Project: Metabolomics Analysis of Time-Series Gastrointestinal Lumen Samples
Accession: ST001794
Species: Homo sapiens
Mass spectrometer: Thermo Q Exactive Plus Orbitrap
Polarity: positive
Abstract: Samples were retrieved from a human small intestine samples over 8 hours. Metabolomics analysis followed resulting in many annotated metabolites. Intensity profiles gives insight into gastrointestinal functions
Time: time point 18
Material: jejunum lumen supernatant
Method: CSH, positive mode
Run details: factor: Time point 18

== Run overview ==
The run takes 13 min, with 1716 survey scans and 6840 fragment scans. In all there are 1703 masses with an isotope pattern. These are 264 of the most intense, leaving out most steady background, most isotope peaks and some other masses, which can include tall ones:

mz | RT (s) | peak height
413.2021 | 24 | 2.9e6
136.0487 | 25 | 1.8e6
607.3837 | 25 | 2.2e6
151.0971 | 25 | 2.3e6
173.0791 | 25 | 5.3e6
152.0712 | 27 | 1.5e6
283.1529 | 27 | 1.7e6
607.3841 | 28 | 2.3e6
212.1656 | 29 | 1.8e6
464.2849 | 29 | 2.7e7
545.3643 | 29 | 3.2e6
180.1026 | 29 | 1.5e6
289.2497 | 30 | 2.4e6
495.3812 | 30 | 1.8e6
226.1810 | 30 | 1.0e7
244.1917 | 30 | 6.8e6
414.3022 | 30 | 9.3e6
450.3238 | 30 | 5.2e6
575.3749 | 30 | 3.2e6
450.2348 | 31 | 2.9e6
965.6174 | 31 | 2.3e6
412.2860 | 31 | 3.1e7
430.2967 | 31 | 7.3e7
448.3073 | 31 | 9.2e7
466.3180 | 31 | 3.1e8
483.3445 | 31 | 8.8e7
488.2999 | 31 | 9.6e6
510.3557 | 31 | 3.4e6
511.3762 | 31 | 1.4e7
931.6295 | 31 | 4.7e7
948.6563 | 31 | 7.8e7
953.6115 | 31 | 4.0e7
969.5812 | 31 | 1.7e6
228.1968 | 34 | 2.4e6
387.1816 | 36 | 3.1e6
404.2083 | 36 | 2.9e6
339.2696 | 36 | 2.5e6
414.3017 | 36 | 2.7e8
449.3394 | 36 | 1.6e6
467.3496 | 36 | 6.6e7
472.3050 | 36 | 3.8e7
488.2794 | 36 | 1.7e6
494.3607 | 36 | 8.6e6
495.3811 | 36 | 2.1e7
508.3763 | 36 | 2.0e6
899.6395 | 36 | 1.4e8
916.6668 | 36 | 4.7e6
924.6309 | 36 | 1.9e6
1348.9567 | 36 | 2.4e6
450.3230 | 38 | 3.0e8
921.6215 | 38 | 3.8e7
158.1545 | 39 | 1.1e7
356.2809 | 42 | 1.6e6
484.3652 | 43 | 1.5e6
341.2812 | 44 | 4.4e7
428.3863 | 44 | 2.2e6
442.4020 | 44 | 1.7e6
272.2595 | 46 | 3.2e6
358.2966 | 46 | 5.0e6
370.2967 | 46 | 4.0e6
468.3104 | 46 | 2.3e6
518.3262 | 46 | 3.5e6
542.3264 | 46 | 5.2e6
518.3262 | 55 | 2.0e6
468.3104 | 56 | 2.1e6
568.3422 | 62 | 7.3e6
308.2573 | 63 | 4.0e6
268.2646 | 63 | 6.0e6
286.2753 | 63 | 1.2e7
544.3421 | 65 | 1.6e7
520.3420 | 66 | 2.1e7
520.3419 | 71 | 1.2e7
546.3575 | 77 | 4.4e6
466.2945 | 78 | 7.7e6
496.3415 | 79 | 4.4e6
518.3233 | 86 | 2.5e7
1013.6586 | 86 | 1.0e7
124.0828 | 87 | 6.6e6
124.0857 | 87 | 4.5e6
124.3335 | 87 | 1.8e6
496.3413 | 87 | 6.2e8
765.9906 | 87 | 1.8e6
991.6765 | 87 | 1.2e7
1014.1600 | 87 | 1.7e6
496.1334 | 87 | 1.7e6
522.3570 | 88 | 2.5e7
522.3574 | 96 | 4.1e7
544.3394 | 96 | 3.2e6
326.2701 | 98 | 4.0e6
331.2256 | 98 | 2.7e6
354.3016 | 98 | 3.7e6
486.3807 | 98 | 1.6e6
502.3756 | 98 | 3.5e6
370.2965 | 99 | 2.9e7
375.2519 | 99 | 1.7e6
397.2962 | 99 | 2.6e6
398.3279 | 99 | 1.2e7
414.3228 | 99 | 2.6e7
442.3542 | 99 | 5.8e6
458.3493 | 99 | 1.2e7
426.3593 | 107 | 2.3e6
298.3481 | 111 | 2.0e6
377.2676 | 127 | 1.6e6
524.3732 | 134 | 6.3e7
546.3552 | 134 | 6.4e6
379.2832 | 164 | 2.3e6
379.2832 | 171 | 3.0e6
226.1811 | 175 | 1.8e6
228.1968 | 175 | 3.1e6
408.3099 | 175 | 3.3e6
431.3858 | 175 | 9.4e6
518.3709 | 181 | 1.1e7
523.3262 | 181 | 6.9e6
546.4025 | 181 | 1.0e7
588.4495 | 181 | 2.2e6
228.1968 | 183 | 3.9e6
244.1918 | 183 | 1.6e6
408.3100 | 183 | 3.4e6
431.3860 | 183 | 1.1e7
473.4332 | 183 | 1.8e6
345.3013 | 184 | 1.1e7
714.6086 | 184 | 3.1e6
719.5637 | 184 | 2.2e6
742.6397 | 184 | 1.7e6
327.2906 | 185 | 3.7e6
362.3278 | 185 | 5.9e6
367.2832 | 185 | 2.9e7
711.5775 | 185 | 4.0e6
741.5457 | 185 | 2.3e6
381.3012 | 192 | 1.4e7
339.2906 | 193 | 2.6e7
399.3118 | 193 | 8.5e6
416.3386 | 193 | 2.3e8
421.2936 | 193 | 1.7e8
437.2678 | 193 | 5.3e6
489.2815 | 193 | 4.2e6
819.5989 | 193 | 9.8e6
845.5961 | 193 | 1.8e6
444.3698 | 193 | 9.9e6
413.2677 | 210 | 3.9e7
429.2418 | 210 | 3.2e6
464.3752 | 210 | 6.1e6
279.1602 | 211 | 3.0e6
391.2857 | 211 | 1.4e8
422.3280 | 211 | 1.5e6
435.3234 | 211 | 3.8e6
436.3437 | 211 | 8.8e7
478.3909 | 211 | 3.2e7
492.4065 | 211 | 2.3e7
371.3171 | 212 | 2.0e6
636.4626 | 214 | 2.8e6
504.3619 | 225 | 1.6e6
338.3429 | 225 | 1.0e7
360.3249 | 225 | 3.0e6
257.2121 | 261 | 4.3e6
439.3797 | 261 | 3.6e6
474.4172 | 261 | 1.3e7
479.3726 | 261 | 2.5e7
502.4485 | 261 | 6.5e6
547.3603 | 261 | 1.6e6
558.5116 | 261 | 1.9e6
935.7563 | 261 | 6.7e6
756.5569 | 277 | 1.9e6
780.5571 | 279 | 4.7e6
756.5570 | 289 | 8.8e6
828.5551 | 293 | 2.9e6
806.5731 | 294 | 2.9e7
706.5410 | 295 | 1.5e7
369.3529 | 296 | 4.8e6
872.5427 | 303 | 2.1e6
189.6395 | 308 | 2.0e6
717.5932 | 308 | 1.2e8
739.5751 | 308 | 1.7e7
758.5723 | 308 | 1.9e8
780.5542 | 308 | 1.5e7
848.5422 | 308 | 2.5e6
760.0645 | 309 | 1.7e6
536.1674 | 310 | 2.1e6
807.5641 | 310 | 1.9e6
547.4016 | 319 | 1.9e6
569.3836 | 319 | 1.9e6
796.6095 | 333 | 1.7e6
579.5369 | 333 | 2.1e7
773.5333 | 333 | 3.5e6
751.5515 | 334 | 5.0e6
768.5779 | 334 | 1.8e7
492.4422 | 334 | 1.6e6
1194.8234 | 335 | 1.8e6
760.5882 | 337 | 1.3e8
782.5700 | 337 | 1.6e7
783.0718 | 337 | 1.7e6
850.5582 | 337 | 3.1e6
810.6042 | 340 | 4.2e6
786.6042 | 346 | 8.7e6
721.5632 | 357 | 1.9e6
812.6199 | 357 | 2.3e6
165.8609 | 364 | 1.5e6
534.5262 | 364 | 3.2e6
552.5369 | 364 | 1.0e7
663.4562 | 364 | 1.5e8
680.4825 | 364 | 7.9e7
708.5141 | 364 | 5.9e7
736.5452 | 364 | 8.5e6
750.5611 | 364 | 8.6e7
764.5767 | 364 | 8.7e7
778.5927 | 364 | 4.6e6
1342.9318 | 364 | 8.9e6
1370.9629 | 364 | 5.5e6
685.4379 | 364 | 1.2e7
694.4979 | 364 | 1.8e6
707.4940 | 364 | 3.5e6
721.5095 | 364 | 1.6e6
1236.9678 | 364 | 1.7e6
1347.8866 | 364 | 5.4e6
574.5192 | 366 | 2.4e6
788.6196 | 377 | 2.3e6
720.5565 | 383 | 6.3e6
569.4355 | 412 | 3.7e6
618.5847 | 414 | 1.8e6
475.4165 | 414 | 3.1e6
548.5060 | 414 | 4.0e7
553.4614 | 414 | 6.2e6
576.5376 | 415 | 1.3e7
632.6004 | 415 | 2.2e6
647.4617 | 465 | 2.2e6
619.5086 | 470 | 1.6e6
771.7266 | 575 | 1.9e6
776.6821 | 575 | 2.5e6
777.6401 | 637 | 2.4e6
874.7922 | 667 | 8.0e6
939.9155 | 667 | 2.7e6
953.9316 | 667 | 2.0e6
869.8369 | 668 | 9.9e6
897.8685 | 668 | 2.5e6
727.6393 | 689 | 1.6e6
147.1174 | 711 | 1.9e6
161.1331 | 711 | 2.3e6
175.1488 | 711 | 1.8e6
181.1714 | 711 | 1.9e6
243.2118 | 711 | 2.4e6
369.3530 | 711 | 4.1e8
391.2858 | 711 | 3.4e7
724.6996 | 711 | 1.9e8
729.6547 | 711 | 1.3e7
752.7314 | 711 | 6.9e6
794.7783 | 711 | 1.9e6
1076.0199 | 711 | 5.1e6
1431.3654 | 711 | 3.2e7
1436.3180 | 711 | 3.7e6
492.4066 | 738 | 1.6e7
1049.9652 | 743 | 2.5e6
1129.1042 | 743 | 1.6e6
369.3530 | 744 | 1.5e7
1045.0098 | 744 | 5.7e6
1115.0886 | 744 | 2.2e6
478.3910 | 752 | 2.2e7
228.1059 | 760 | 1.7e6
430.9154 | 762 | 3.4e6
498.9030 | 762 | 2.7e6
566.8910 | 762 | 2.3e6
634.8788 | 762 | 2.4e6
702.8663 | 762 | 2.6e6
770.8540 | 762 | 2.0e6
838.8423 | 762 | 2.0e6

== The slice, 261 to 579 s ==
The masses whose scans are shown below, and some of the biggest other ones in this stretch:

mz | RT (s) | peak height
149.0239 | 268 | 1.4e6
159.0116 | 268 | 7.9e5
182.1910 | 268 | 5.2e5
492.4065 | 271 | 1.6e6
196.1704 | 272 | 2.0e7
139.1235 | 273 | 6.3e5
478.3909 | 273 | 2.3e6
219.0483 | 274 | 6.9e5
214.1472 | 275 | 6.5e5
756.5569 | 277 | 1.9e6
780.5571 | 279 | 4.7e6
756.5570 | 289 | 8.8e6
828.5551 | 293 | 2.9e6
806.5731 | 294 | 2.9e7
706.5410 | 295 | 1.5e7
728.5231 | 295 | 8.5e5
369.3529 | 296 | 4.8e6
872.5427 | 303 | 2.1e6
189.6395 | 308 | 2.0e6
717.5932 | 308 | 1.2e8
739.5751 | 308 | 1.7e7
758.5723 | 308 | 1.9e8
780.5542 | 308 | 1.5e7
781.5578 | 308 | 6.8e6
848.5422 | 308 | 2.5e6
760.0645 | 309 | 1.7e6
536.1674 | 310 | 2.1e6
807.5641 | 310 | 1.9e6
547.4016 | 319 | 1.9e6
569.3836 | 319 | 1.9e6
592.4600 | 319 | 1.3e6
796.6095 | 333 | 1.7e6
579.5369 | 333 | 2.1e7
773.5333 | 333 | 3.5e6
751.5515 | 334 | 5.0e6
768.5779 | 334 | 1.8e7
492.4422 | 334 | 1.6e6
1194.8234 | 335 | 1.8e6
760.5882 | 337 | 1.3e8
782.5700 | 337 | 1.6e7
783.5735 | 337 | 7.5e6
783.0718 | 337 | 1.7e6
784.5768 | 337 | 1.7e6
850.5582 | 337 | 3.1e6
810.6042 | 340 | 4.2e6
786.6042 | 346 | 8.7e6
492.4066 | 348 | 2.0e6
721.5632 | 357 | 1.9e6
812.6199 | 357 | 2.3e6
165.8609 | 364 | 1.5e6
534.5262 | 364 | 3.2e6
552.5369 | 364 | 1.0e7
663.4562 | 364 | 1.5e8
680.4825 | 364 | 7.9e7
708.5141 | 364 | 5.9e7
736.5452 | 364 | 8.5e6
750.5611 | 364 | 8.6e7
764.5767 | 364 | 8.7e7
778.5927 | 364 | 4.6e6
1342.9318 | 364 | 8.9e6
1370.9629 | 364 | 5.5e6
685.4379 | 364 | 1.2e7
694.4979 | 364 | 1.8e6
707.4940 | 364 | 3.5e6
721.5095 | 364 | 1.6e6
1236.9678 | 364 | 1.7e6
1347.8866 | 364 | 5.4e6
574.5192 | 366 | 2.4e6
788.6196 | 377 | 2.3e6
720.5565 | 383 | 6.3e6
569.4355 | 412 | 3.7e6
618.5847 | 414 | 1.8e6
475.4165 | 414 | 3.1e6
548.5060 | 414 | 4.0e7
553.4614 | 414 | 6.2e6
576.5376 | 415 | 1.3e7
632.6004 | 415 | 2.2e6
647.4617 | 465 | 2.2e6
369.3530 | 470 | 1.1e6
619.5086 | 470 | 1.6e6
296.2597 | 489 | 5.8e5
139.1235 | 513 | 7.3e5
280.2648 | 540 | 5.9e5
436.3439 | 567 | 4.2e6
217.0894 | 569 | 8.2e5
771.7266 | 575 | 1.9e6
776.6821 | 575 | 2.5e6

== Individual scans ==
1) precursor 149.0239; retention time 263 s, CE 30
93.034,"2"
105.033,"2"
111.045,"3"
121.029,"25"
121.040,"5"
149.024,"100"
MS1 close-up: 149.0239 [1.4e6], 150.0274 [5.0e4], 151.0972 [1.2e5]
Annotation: Ion formula C8H5O3+; adduct and structure open. May be an in-source fragment.
Annotated peaks:
m/z 93.034 C6H5O+ (C2O2 lost)
m/z 105.033 C7H5O+ (CO2 lost)
m/z 121.029 C7H5O2+ (CO lost)
m/z 149.024 C8H5O3+ (precursor)

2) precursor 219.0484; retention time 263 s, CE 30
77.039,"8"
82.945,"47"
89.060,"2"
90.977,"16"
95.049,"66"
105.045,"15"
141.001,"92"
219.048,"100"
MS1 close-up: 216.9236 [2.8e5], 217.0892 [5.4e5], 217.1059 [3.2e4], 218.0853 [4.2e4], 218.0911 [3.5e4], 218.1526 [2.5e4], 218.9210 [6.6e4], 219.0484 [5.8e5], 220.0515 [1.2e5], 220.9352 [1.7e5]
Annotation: C12H10O2S, seen as [M+H]+; assigned to Diphenylsulfone, O=S(=O)(c1ccccc1)c1ccccc1. Class: Benzene and substituted derivatives.
Annotated peaks:
m/z 77.039 C6H5+ phenyl
m/z 95.049 C6H7O+
m/z 141.001 C6H5O2S+ (piece *S(=O)(=O)c1ccccc1)
m/z 219.048 C12H11O2S+ (precursor)
Possible structures for C12H10O2S [M+H]+ (probability):
0.91 Diphenylsulfone, O=S(=O)(c1ccccc1)c1ccccc1
0.09 none of these

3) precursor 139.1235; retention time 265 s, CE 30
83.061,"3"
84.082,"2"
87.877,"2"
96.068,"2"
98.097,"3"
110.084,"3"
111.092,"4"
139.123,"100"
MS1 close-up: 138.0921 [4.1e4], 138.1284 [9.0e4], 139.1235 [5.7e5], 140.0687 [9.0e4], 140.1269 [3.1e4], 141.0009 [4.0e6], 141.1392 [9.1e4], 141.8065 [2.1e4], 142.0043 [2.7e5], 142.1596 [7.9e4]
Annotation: Ion formula C8H15N2+; adduct and structure open.
Annotated peaks:
m/z 83.061 C4H7N2+ (C4H8 lost)
m/z 84.082 C5H10N+ (C3H5N lost)
m/z 98.097 C6H12N+ (C2H3N lost)
m/z 111.092 C6H11N2+ (C2H4 lost)
m/z 139.123 C8H15N2+ (precursor)

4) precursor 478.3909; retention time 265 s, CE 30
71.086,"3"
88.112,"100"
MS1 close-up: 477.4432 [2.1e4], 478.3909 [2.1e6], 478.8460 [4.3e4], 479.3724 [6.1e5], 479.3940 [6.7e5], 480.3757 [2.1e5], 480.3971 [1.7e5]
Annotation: Ion formula probably C29H52NO4+.
Annotated peaks:
m/z 88.112 C5H14N+

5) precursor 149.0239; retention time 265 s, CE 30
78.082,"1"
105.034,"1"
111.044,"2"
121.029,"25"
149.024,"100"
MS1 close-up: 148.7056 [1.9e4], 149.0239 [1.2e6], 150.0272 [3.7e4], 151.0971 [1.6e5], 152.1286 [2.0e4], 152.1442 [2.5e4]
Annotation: Ion formula C8H5O3+; adduct and structure open. May be an in-source fragment.
Annotated peaks:
m/z 105.034 C7H5O+ (CO2 lost)
m/z 121.029 C7H5O2+ (CO lost)
m/z 149.024 C8H5O3+ (precursor)

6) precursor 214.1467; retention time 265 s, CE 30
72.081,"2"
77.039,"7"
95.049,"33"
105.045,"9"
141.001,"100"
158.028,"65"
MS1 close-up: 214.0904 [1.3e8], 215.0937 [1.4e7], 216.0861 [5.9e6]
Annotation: No confident match or formula. The spectrum may be mixed.

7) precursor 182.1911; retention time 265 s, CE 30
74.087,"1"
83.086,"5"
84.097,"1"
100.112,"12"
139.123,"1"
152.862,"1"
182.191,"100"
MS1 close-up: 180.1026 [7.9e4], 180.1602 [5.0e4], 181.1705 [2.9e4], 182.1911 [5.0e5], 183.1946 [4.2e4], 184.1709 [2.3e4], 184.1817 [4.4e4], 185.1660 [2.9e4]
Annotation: Ion formula C12H24N+; adduct and structure open.
Annotated peaks:
m/z 83.086 C6H11+ (C6H13N lost)
m/z 100.112 C6H14N+ (C6H10 lost)
m/z 182.191 C12H24N+ (precursor)

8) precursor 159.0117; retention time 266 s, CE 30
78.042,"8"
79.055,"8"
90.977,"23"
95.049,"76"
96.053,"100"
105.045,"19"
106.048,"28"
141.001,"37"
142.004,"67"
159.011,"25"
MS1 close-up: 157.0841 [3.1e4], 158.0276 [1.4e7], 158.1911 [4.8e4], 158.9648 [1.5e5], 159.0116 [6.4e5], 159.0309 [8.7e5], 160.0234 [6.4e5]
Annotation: Ion formula C6H7O3S+; adduct and structure open. Much of the strong signal is not assigned to this ion. The spectrum may be mixed.

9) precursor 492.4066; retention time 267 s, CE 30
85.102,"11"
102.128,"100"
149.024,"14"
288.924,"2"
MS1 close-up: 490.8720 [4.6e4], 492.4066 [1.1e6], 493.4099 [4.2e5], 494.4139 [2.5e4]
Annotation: Ion formula probably C30H54NO4+.
Annotated peaks:
m/z 85.102 C6H13+
m/z 149.024 C8H5O3+

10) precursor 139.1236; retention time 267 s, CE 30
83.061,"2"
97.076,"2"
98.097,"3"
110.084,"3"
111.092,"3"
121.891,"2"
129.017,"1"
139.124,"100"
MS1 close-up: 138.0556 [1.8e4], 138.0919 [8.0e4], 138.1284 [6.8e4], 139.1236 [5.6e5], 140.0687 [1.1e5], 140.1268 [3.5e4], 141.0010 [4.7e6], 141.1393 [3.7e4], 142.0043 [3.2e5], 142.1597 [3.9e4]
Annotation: Ion formula C8H15N2+; adduct and structure open.
Annotated peaks:
m/z 83.061 C4H7N2+ (C4H8 lost)
m/z 97.076 C5H9N2+ (C3H6 lost)
m/z 98.097 C6H12N+ (C2H3N lost)
m/z 111.092 C6H11N2+ (C2H4 lost)
m/z 139.124 C8H15N2+ (precursor)

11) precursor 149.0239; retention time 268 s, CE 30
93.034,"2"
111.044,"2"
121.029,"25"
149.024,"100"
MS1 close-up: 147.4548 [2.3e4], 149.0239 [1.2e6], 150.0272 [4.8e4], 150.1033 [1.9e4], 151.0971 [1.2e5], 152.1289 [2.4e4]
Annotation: Ion formula C8H5O3+; adduct and structure open. May be an in-source fragment.
Annotated peaks:
m/z 93.034 C6H5O+ (C2O2 lost)
m/z 121.029 C7H5O2+ (CO lost)
m/z 149.024 C8H5O3+ (precursor)

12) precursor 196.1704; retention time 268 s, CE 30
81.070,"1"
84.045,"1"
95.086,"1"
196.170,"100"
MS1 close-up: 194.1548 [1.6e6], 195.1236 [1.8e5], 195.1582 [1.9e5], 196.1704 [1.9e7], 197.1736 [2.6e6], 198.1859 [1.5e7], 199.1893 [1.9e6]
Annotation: Ion formula C12H22NO+; adduct and structure open.
Annotated peaks:
m/z 81.070 C6H9+
m/z 84.045 C4H6NO+
m/z 95.086 C7H11+
m/z 196.170 C12H22NO+ (precursor)

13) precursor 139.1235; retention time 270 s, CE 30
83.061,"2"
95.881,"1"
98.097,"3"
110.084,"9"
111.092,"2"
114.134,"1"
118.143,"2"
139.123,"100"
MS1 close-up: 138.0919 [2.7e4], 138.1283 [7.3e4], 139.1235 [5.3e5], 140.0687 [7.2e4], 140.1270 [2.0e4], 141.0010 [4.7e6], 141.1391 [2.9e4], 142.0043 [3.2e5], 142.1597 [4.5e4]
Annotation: Ion formula C8H15N2+; adduct and structure open.
Annotated peaks:
m/z 83.061 C4H7N2+ (C4H8 lost)
m/z 98.097 C6H12N+ (C2H3N lost)
m/z 111.092 C6H11N2+ (C2H4 lost)
m/z 139.123 C8H15N2+ (precursor)

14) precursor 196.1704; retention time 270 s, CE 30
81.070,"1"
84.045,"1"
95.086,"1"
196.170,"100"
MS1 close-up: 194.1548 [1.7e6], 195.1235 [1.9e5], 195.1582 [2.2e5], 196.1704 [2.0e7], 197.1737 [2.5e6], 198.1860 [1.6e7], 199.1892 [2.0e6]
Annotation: Ion formula C12H22NO+; adduct and structure open.
Annotated peaks:
m/z 81.070 C6H9+
m/z 84.045 C4H6NO+
m/z 95.086 C7H11+
m/z 196.170 C12H22NO+ (precursor)

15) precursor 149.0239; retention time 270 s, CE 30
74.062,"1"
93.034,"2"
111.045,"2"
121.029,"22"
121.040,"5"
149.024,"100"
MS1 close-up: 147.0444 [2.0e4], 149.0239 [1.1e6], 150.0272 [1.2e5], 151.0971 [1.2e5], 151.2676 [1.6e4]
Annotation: Ion formula C8H5O3+; adduct and structure open. May be an in-source fragment.
Annotated peaks:
m/z 93.034 C6H5O+ (C2O2 lost)
m/z 121.029 C7H5O2+ (CO lost)
m/z 149.024 C8H5O3+ (precursor)

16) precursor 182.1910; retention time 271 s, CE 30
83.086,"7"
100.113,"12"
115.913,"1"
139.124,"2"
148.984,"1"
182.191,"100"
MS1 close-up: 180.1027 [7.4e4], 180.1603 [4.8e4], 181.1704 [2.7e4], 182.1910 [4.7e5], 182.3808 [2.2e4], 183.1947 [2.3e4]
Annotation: Ion formula C12H24N+; adduct and structure open.
Annotated peaks:
m/z 83.086 C6H11+ (C6H13N lost)
m/z 100.113 C6H14N+ (C6H10 lost)
m/z 182.191 C12H24N+ (precursor)

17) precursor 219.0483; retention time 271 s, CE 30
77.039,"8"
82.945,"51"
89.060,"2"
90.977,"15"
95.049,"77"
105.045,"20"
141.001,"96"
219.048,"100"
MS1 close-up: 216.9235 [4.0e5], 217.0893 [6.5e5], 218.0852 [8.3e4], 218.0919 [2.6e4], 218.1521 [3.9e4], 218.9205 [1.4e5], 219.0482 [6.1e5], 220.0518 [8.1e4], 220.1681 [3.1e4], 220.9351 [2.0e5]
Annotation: C12H10O2S, seen as [M+H]+; assigned to Diphenylsulfone, O=S(=O)(c1ccccc1)c1ccccc1. Class: Benzene and substituted derivatives.
Annotated peaks:
m/z 77.039 C6H5+ phenyl
m/z 95.049 C6H7O+
m/z 141.001 C6H5O2S+ (piece *S(=O)(=O)c1ccccc1)
m/z 219.048 C12H11O2S+ (precursor)
Possible structures for C12H10O2S [M+H]+ (probability):
0.91 Diphenylsulfone, O=S(=O)(c1ccccc1)c1ccccc1
0.09 none of these

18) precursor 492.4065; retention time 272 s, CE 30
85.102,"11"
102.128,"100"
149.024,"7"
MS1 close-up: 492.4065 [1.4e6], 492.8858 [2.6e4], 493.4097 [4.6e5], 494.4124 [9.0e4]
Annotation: Ion formula probably C30H54NO4+.
Annotated peaks:
m/z 85.102 C6H13+
m/z 149.024 C8H5O3+

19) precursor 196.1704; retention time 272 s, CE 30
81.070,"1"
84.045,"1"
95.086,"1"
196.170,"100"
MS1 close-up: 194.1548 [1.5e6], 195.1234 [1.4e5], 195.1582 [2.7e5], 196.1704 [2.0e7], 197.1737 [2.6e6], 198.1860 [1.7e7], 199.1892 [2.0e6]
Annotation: Ion formula C12H22NO+; adduct and structure open.
Annotated peaks:
m/z 81.070 C6H9+
m/z 84.045 C4H6NO+
m/z 95.086 C7H11+
m/z 196.170 C12H22NO+ (precursor)

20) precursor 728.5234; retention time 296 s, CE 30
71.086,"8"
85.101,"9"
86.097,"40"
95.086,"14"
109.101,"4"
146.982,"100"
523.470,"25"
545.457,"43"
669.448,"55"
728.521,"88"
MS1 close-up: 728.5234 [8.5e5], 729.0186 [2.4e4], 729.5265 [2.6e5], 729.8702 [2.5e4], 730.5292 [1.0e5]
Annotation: C38H76NNaO8P+; most likely C38H76NO8P as [M+Na]+. No structure assigned. Class: Glycerophospholipids.
Annotated peaks:
m/z 71.086 C5H11+
m/z 85.101 C6H13+
m/z 86.097 C5H12N+
m/z 95.086 C7H11+
m/z 146.982 C2H5NaO4P+
m/z 523.470 C31H64NaO4+
m/z 545.457 C33H62NaO4+
m/z 669.448 C35H67NaO8P+ (C3H9N lost)
m/z 728.521 C38H76NNaO8P+ (precursor)

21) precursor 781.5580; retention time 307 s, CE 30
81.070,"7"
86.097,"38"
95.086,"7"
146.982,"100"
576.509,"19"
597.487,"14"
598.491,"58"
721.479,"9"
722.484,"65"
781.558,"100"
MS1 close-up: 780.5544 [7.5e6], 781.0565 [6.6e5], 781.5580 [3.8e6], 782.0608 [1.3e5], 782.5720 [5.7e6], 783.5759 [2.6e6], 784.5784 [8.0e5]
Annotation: Lipid PC 34:2 (C42H80NO8P, [M+Na]+); chains and positions are not fixed. What was isolated is the M+1 isotope of that ion.

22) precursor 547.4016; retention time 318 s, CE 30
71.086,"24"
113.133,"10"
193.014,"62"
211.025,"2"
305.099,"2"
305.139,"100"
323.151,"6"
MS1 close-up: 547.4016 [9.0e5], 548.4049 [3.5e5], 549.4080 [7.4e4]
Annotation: C33H55O6+; most likely C33H54O6 as [M+H]+. No structure assigned. Class: Benzene and substituted derivatives.
Annotated peaks:
m/z 71.086 C5H11+
m/z 113.133 C8H17+
m/z 193.014 C9H5O5+
m/z 305.139 C17H21O5+
m/z 323.151 C17H23O6+

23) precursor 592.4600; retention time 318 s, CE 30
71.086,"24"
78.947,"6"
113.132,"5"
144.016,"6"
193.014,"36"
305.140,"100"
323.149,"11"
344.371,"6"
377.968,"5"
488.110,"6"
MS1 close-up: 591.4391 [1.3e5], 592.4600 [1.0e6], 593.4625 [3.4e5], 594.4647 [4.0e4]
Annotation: C35H62NO6+; most likely C35H58O6 as [M+NH4]+. No structure assigned. Class: Benzene and substituted derivatives.
Annotated peaks:
m/z 71.086 C5H11+
m/z 113.132 C8H17+
m/z 193.014 C9H5O5+
m/z 305.140 C17H21O5+
m/z 323.149 C17H23O6+
Possible structures for C35H58O6 [M+NH4]+ (probability):
0.19 CC(C)CCCCCCCOC(=O)c1cc(C(=O)OCCCCCC(C)C)ccc1C(=O)OCCCCCC(C)C
0.15 CC(C)CCCCCCCOC(=O)c1ccc(C(=O)OCCCCCC(C)C)cc1C(=O)OCCCCCC(C)C
0.11 CC(C)CCCCCCCOC(=O)c1ccc(C(=O)OCCCCCC(C)C)c(C(=O)OCCCCCC(C)C)c1
0.55 none of these

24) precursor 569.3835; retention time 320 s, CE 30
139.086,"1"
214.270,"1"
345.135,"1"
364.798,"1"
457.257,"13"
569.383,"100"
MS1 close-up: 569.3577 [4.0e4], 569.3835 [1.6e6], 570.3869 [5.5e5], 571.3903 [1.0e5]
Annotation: Elutes with scan 22, and together they fit one molecule, C33H54O6, as [M+H]+ there and [M+Na]+ here. Tentatively Tris(2-ethylhexyl)trimellitate, CCCCC(CC)COC(=O)c1ccc(C(=O)OCC(CC)CCCC)c(C(=O)OCC(CC)CCCC)c1 or a related isomer (C33H54O6, [M+Na]+). Class: Benzene and substituted derivatives.
Annotated peaks:
m/z 457.257 C25H38NaO6+
m/z 569.383 C33H54NaO6+ (precursor)

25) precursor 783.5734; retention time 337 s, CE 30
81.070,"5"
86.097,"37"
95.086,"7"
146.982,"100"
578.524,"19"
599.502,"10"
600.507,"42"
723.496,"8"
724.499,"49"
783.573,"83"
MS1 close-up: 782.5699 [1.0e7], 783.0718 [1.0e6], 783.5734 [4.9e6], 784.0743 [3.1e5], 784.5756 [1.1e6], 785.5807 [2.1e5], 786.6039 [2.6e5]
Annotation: Likely the lipid PC 34:1 (C42H82NO8P, [M+Na]+). What was isolated is the M+1 isotope of that ion.

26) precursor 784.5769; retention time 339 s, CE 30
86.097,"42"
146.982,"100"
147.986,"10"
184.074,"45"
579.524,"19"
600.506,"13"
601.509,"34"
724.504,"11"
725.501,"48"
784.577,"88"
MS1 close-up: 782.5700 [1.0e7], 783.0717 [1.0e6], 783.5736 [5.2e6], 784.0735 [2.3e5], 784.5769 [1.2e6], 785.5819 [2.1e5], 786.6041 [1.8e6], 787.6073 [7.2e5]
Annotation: A weak lead: PC 34:1, C42H82NO8P, [M+Na]+. What was isolated is the M+2 isotope of that ion.

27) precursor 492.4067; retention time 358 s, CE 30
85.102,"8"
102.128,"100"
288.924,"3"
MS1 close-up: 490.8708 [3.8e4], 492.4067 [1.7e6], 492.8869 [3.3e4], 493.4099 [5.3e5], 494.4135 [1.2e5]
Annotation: Ion formula probably C30H54NO4+.
Annotated peaks:
m/z 85.102 C6H13+

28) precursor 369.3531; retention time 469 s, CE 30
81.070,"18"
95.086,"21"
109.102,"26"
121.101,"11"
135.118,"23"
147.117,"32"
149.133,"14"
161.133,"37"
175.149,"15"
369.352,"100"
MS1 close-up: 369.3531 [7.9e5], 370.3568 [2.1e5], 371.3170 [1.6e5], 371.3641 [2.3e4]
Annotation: Ion formula C27H45+; adduct and structure open. Class: Steroids and steroid derivatives.
Annotated peaks:
m/z 81.070 C6H9+
m/z 95.086 C7H11+
m/z 109.102 C8H13+
m/z 121.101 C9H13+
m/z 135.118 C10H15+
m/z 147.117 C11H15+
m/z 149.133 C11H17+
m/z 161.133 C12H17+
m/z 175.149 C13H19+
m/z 369.352 C27H45+ (precursor)

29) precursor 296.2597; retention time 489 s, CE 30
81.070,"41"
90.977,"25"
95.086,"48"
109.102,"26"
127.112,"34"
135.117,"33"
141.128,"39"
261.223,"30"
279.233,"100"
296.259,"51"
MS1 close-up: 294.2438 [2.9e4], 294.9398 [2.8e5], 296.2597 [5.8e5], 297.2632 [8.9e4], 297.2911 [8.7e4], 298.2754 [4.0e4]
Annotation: Ion formula C18H34NO2+; adduct and structure open.
Annotated peaks:
m/z 81.070 C6H9+
m/z 95.086 C7H11+
m/z 109.102 C8H13+
m/z 127.112 C8H15O+
m/z 135.117 C10H15+
m/z 141.128 C9H17O+
m/z 261.223 C18H29O+ (H2O + NH3 lost)
m/z 279.233 C18H31O2+ (NH3 lost)
m/z 296.259 C18H34NO2+ (precursor)

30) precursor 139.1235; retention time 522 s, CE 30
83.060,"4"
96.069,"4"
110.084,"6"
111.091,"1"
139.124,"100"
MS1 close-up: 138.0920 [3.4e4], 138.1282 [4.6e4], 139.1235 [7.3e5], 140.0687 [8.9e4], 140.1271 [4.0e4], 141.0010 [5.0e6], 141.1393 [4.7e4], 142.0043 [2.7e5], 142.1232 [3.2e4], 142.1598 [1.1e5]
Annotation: Ion formula C8H15N2+; adduct and structure open.
Annotated peaks:
m/z 83.060 C4H7N2+ (C4H8 lost)
m/z 111.091 C6H11N2+ (C2H4 lost)
m/z 139.124 C8H15N2+ (precursor)
Possible structures (probability):
0.20 C4mim, CCCCn1cc[n+](C)c1 as [M]+
0.09 5-butan-2-yl-2-methyl-1H-imidazole, CCC(C)c1cnc(C)[nH]1 as [M+H]+
0.05 5-butan-2-yl-1-methylimidazole, CCC(C)c1cncn1C as [M+H]+
0.66 none of these

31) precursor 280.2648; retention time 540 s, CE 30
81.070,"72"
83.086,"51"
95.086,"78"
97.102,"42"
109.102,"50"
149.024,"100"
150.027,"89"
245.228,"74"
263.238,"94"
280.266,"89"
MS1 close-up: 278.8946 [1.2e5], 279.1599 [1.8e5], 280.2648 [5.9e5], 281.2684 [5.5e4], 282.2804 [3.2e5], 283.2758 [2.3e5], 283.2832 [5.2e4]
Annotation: Ion formula C18H34NO+; adduct and structure open.
Annotated peaks:
m/z 81.070 C6H9+
m/z 83.086 C6H11+
m/z 95.086 C7H11+
m/z 97.102 C7H13+
m/z 109.102 C8H13+
m/z 245.228 C18H29+ (H2O + NH3 lost)
m/z 263.238 C18H31O+ (NH3 lost)
m/z 280.266 C18H34NO+ (precursor)

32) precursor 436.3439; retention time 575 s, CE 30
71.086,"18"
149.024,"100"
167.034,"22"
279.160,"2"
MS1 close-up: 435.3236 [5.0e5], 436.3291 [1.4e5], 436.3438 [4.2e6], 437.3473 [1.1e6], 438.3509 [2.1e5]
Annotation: C26H46NO4+; most likely C26H42O4 as [M+NH4]+. No structure assigned. Class: Benzene and substituted derivatives.
Annotated peaks:
m/z 71.086 C5H11+
m/z 149.024 C8H5O3+
m/z 167.034 C8H7O4+
Possible structures for C26H42O4 [M+NH4]+ (probability):
0.11 Dinonyl phthalate, CCCCCCCCCOC(=O)c1ccccc1C(=O)OCCCCCCCCC
0.05 Octyl decyl phthalate, CCCCCCCCCCOC(=O)c1ccccc1C(=O)OCCCCCCCC
0.04 1-O-heptyl 2-O-undecyl benzene-1,2-dicarboxylate, CCCCCCCCCCCOC(=O)c1ccccc1C(=O)OCCCCCCC
0.03 bis(2-ethylheptyl) benzene-1,2-dicarboxylate, CCCCCC(CC)COC(=O)c1ccccc1C(=O)OCC(CC)CCCCC
0.77 none of these

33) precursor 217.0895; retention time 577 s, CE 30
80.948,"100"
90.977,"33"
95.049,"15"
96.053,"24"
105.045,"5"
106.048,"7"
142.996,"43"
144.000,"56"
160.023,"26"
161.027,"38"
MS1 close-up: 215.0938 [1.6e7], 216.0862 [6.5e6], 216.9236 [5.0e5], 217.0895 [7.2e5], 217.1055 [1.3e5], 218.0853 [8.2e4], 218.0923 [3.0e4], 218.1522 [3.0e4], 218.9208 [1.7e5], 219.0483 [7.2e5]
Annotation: Losses from the precursor: C4H8 to 161.027. Small ions: 95.049 C6H7O+.

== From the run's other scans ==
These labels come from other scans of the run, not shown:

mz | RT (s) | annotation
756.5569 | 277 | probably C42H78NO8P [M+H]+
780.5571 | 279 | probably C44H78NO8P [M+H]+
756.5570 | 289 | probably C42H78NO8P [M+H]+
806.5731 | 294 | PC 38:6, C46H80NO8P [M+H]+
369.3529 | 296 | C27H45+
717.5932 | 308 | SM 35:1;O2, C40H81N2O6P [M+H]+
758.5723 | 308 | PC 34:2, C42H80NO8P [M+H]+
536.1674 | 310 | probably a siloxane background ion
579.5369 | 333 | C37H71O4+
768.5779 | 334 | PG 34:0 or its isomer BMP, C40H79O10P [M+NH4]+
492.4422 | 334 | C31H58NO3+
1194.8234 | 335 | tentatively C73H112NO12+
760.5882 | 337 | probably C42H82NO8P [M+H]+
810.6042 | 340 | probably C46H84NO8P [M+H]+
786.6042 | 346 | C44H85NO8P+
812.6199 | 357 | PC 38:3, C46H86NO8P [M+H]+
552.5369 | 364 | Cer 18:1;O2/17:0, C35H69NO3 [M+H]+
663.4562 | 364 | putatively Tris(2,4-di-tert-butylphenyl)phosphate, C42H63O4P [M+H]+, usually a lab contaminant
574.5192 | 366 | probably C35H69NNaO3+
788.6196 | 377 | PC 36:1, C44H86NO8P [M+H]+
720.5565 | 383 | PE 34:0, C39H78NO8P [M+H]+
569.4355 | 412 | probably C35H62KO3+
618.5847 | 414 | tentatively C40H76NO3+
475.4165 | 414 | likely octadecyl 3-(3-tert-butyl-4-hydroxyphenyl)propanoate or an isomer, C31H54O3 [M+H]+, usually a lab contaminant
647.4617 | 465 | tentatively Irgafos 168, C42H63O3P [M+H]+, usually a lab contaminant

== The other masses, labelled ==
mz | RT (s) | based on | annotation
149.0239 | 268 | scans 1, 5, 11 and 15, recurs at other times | C8H5O3+ (perhaps background, or a peak's tail)
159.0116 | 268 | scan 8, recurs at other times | probably C6H7O3S+ (the spectrum may be mixed) (perhaps background, or a peak's tail)
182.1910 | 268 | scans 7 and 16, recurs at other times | C12H24N+ (perhaps background, or a peak's tail)
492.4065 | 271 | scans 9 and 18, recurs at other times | tentatively C30H54NO4+ (perhaps background, or a peak's tail)
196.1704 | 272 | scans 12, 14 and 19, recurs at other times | C12H22NO+ (perhaps background, or a peak's tail)
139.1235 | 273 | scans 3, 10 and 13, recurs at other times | C8H15N2+ (perhaps background, or a peak's tail)
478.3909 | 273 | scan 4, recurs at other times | tentatively C29H52NO4+ (perhaps background, or a peak's tail)
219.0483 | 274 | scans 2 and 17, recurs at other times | Diphenylsulfone, C12H10O2S [M+H]+, usually a lab contaminant (perhaps background, or a peak's tail)
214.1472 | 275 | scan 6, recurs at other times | unassigned (perhaps background, or a peak's tail)
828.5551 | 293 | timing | probably [M+Na]+ of the molecule that gives 806.5731 (PC 38:6)
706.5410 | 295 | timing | probably [M+H]+ of the molecule that gives 728.5231 (C38H76NO8P)
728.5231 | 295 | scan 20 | probably C38H76NO8P [M+Na]+
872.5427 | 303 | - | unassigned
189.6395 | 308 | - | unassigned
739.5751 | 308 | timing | probably [M+Na]+ of the molecule that gives 717.5932 (SM 35:1;O2)
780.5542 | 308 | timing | probably [M+Na]+ of the molecule that gives 758.5723 (PC 34:2)
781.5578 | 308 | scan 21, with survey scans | probably an isotope peak of 780.5542
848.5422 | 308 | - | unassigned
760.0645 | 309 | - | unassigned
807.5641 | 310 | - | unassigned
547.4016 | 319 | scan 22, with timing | probably [M+H]+ of the molecule that gives 569.3836 (tentatively Tris(2-ethylhexyl)trimellitate or an isomer), usually a lab contaminant
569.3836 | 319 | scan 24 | tentatively Tris(2-ethylhexyl)trimellitate or an isomer, C33H54O6 [M+Na]+, usually a lab contaminant
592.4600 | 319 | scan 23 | probably C35H58O6 [M+NH4]+
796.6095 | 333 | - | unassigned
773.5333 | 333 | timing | probably [M+Na]+ of the molecule that gives 768.5779 (PG 34:0 or its isomer BMP)
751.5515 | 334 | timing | probably [M+H]+ of the molecule that gives 768.5779 (PG 34:0 or its isomer BMP)
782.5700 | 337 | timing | probably [M+Na]+ of the molecule that gives 760.5882 (C42H82NO8P)
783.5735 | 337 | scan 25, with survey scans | probably an isotope peak of 782.5700
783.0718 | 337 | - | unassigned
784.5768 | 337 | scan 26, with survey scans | probably an isotope peak of 782.5700
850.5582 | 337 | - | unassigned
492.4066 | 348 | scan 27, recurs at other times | tentatively C30H54NO4+ (perhaps background, or a peak's tail)
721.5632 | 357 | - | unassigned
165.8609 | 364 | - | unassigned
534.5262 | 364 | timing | probably [M+H-H2O]+ of the molecule that gives 552.5369 (Cer 18:1;O2/17:0)
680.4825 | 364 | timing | probably [M+NH4]+ of the molecule that gives 663.4562 (putatively Tris(2,4-di-tert-butylphenyl)phosphate), usually a lab contaminant
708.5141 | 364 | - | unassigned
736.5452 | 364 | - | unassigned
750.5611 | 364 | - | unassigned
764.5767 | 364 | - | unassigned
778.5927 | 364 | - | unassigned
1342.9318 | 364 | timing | probably [2M+NH4]+ of the molecule that gives 663.4562 (putatively Tris(2,4-di-tert-butylphenyl)phosphate), usually a lab contaminant
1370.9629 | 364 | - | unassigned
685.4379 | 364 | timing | probably [M+Na]+ of the molecule that gives 663.4562 (putatively Tris(2,4-di-tert-butylphenyl)phosphate), usually a lab contaminant
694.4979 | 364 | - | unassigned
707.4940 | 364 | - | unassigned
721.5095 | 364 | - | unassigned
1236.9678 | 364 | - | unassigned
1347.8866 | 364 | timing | probably [2M+Na]+ of the molecule that gives 663.4562 (putatively Tris(2,4-di-tert-butylphenyl)phosphate), usually a lab contaminant
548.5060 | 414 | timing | probably [M+NH4]+ of the molecule that gives 569.4355 (C35H62O3)
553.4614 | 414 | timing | probably [M+Na]+ of the molecule that gives 569.4355 (C35H62O3)
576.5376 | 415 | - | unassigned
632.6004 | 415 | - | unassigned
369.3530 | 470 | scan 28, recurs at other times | C27H45+ (perhaps background, or a peak's tail)
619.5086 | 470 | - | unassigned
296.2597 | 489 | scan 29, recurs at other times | C18H34NO2+ (perhaps background, or a peak's tail)
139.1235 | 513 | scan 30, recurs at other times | C8H15N2+ (perhaps background, or a peak's tail)
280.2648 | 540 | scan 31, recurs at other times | C18H34NO+ (perhaps background, or a peak's tail)
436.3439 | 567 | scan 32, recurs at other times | probably C26H42O4 [M+NH4]+ (perhaps background, or a peak's tail)
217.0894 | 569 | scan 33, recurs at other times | unassigned (perhaps background, or a peak's tail)
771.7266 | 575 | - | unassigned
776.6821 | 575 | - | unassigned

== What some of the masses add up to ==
- At 294 s, 2 masses probably come from one molecule, PC 38:6 (C46H80NO8P): 806.5731 [M+H]+ and 828.5551 [M+Na]+.
- At 295 s, 2 masses probably come from one molecule, C38H76NO8P: 728.5231 [M+Na]+ and 706.5410 [M+H]+.
- At 308 s, 2 masses probably come from one molecule, PC 34:2 (C42H80NO8P): 758.5723 [M+H]+ and 780.5542 [M+Na]+.
- At 308 s, 2 masses probably come from one molecule, SM 35:1;O2 (C40H81N2O6P): 717.5932 [M+H]+ and 739.5751 [M+Na]+.
- At 319 s, 2 masses probably come from one molecule, tentatively Tris(2-ethylhexyl)trimellitate or an isomer (C33H54O6), usually a lab contaminant: 569.3836 [M+Na]+ and 547.4016 [M+H]+.
- At 334 s, 3 masses probably come from one molecule, PG 34:0 or its isomer BMP (C40H79O10P): 768.5779 [M+NH4]+, 751.5515 [M+H]+ and 773.5333 [M+Na]+.
- At 337 s, 2 masses probably come from one molecule, C42H82NO8P: 760.5882 [M+H]+ and 782.5700 [M+Na]+.
- At 364 s, 5 masses probably come from one molecule, putatively Tris(2,4-di-tert-butylphenyl)phosphate (C42H63O4P), usually a lab contaminant: 663.4562 [M+H]+, 685.4379 [M+Na]+, 680.4825 [M+NH4]+, 1347.8866 [2M+Na]+ and 1342.9318 [2M+NH4]+.
- At 364 s, 2 masses probably come from one molecule, Cer 18:1;O2/17:0 (C35H69NO3): 552.5369 [M+H]+ and 534.5262 [M+H-H2O]+.
- At 412 s, 3 masses probably come from one molecule, C35H62O3: 569.4355 [M+K]+, 553.4614 [M+Na]+ and 548.5060 [M+NH4]+.